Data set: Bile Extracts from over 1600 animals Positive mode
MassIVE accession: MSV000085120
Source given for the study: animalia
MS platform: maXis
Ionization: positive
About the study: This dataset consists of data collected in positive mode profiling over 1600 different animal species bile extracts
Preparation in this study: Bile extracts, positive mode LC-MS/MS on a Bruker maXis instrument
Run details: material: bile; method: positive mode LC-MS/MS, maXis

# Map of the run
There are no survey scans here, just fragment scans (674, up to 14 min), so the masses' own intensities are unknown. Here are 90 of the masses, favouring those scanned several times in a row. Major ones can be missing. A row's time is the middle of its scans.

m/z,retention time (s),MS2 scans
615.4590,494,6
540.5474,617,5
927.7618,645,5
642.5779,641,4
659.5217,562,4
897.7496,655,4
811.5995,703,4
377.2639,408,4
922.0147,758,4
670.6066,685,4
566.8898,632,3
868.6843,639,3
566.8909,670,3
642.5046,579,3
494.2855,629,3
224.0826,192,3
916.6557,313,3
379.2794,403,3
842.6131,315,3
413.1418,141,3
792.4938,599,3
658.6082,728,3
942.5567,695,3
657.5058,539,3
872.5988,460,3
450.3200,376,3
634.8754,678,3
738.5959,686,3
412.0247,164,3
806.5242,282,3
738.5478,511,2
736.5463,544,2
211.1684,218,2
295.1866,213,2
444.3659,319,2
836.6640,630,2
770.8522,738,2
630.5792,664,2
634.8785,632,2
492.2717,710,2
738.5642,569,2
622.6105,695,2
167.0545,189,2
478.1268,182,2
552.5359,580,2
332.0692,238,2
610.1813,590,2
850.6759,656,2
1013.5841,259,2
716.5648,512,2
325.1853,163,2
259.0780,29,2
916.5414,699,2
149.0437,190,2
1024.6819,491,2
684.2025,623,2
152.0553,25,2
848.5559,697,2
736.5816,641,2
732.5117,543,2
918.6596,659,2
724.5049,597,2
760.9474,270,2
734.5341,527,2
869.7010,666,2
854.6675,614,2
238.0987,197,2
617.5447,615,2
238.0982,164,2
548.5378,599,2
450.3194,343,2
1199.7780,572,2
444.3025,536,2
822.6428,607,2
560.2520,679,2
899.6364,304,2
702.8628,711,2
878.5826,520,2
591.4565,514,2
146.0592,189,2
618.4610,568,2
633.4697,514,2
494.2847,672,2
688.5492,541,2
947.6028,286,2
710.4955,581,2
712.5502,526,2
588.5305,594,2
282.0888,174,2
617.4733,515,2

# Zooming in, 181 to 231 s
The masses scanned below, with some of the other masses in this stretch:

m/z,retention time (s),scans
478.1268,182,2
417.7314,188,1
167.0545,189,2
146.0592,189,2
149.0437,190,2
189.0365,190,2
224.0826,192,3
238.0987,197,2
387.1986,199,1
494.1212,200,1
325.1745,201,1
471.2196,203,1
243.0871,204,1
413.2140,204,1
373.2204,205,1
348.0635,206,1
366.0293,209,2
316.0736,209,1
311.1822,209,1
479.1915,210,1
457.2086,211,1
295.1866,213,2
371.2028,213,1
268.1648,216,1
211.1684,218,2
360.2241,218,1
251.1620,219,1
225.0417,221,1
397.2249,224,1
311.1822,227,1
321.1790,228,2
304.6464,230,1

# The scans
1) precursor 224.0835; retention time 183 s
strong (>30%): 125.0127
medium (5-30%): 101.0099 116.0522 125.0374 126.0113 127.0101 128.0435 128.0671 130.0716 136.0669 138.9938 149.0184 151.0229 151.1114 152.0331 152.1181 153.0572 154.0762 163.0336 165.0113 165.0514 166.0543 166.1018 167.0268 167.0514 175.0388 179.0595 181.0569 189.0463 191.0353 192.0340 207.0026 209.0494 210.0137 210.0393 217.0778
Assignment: Tentative composition C12H15ClNO+. Some main peaks are unassigned, so the spectrum may be mixed.

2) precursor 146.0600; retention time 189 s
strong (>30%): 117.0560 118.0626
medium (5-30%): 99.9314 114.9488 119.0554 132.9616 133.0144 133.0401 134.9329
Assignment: Tentative composition C9H8NO+.

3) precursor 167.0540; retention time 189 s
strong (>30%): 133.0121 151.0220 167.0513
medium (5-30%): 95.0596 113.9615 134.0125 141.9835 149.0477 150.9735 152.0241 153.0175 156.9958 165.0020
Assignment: Tentative composition C5H11O6+. A better scan would help confirm this.
Fragment ions: 151.0220: C4H7O6+ (CH4 lost) | 133.0121: C4H5O5+
Possible structures for C5H10O6 [M+H]+ (probability): Xylonic acid, O=C(O)C(O)C(O)C(O)CO 0.25 | Xylan,Birch, OC1OC(O)C(O)C(O)C1O 0.03 | not listed 0.72

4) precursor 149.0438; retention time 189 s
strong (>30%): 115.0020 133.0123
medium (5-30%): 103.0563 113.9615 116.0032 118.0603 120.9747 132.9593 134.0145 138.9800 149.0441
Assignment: Tentative composition C4H6N4NaO+. A better scan would help confirm this.

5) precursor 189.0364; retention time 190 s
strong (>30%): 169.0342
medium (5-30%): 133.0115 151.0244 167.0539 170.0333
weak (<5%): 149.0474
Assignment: Tentative composition C5H10NaO6+. Another ion of the same compound would help confirm this. Some main peaks are unassigned, so the spectrum may be mixed.

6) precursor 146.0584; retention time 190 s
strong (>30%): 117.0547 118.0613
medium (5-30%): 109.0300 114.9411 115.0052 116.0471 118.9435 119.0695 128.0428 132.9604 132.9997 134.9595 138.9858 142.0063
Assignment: Tentative composition C7H9NNaO+. A better scan would help confirm this.
Fragment ions: 118.0613: C6H9NNa+ (CO lost) | 116.0471: C6H7NNa+ (CH2O lost)

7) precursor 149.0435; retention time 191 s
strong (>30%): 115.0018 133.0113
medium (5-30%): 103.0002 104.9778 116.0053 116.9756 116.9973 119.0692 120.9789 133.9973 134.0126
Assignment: Tentative composition C4H6N4NaO+. A better scan would help confirm this.

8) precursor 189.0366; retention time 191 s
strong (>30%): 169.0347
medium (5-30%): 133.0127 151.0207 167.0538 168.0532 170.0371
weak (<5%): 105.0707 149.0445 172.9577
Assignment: Tentative composition C5H10NaO6+. Another ion of the same compound would help confirm this. Some main peaks are unassigned, so the spectrum may be mixed.

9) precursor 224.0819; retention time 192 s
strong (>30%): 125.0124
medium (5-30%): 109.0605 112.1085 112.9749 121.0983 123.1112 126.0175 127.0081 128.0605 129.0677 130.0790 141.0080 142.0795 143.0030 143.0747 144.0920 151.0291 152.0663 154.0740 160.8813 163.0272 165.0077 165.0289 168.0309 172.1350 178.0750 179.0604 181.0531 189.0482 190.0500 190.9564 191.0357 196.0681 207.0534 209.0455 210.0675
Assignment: Composition C12H15ClNO+; not identified further. A better scan would help confirm this. Some main peaks are unassigned, so the spectrum may be mixed.

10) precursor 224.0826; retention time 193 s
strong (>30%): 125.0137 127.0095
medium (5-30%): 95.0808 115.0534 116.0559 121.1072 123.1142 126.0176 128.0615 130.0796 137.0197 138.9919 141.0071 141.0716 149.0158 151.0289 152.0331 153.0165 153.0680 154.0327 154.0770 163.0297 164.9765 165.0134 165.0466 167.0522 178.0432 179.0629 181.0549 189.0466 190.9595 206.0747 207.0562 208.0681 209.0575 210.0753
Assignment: Composition C12H15ClNO+; not identified further. A better scan would help confirm this.

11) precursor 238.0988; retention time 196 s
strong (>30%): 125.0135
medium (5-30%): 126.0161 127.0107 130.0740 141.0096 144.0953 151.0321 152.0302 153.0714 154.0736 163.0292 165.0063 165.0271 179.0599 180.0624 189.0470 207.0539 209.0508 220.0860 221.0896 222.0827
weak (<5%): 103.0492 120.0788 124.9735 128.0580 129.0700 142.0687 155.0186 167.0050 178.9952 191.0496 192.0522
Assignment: Composition C13H17ClNO+; not identified further. A better scan would help confirm this.
Fragment ions: 189.0470: C12H10Cl+ | 163.0292: C10H8Cl+ (C3H9NO lost) | 141.0096: C7H6ClO+ (C6H11N lost) | 129.0700: C10H9+ | 125.0135: C7H6Cl+

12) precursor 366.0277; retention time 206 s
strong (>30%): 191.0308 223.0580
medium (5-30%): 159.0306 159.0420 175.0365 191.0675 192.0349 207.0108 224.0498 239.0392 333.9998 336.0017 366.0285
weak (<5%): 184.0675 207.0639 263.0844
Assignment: Precursor loses CH4O to 333.9998. No formula scored well. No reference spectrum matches.

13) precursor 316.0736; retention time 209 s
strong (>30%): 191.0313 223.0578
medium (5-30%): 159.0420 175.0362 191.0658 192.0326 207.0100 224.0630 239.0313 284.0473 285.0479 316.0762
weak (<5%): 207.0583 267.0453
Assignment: Formula C15H13N3O3S, ion [M+H]+. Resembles Oxfendazole (COC(=O)Nc1nc2cc(S(=O)c3ccccc3)ccc2[nH]1) but not peak for peak; possibly an isomer. Compound class: Benzimidazoles.
Fragment ions: 316.0762: C15H14N3O3S+ precursor | 284.0473: C14H10N3O2S+ (CH4O lost) | 207.0583: C10H11N2OS+ | 207.0100: C10H7O3S+ | 191.0313: C8H5N3O3+• | 175.0362: C8H5N3O2+• | 159.0420: C8H5N3O+•

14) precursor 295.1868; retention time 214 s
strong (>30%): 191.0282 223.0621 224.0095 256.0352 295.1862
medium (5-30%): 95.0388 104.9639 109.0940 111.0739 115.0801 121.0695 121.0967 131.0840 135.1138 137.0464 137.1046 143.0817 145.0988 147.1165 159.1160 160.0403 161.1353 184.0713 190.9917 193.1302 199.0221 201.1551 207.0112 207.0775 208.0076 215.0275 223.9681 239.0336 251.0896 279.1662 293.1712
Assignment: No formula scored well. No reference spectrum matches.

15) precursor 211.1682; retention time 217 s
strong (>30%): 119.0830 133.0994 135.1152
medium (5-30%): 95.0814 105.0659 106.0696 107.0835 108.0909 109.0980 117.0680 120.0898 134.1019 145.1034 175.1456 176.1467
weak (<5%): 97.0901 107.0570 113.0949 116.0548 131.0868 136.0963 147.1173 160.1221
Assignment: C13H23O2+; most likely C13H22O2 as [M+H]+. No structure assigned.
Fragment ions: 147.1173: C11H15+ | 135.1152: C10H15+ (C3H8O2 lost) | 133.0994: C10H13+

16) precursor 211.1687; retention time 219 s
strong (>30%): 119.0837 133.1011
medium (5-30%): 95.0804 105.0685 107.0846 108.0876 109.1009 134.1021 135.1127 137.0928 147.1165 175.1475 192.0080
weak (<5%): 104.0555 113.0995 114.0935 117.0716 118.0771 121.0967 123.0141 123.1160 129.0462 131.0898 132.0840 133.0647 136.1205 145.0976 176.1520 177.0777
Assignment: C13H23O2+; most likely C13H22O2 as [M+H]+. No structure assigned.
Fragment ions: 175.1475: C13H19+ (2 H2O lost) | 147.1165: C11H15+ | 133.1011: C10H13+ | 109.1009: C8H13+ | 107.0846: C8H11+ | 105.0685: C8H9+

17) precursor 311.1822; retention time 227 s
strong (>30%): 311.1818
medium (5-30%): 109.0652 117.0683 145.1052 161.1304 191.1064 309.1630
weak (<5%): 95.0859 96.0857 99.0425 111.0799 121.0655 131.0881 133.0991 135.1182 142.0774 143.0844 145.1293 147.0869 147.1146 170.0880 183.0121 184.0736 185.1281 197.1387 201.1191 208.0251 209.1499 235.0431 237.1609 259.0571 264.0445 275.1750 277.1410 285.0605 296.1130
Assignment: Fragments with one fitting formula: 143.0844 C11H11+, 109.0652 C7H9O+, 95.0859 C7H11+. No formula scored well. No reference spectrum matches.

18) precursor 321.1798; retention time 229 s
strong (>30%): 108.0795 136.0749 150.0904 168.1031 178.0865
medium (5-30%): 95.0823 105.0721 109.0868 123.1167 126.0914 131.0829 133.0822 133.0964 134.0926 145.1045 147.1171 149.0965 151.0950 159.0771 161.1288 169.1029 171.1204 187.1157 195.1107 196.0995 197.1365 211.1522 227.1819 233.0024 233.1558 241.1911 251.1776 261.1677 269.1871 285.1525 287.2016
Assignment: C17H25N2O4+; most likely C17H24N2O4 as [M+H]+. No structure assigned.
Fragment ions: 195.1107: C10H15N2O2+ | 178.0865: C10H12NO2+ | 161.1288: C7H17N2O2+ | 150.0904: C9H12NO+ | 149.0965: C10H13O+ | 147.1171: C11H15+ | 136.0749: C8H10NO+ | 133.0964: C5H13N2O2+ | 126.0914: C7H12NO+ | 123.1167: C9H15+ | 108.0795: C7H10N+

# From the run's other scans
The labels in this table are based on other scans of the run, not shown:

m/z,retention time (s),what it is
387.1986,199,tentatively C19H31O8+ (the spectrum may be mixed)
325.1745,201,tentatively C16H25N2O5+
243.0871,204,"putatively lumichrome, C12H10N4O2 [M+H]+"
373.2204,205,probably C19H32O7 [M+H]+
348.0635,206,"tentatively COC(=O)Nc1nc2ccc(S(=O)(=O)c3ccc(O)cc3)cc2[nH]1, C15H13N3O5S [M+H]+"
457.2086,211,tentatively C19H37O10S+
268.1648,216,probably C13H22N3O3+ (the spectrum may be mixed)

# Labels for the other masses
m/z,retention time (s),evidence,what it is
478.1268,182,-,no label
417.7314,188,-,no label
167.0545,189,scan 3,tentatively C5H11O6+
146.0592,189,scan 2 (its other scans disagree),tentatively C9H8NO+
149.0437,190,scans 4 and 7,tentatively C4H6N4NaO+
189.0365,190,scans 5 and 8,tentatively C5H10NaO6+ (the spectrum may be mixed)
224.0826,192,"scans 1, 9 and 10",tentatively C12H15ClNO+ (the spectrum may be mixed)
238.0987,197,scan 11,probably C13H17ClNO+
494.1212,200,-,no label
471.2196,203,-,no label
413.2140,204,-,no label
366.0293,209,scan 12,no label
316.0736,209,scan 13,"tentatively Oxfendazole or an isomer, C15H13N3O3S [M+H]+"
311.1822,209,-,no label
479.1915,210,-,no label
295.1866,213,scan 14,no label
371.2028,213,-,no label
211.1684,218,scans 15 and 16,probably C13H22O2 [M+H]+
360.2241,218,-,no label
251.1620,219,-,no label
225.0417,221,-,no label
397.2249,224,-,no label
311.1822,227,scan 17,no label
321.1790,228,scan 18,probably C17H24N2O4 [M+H]+
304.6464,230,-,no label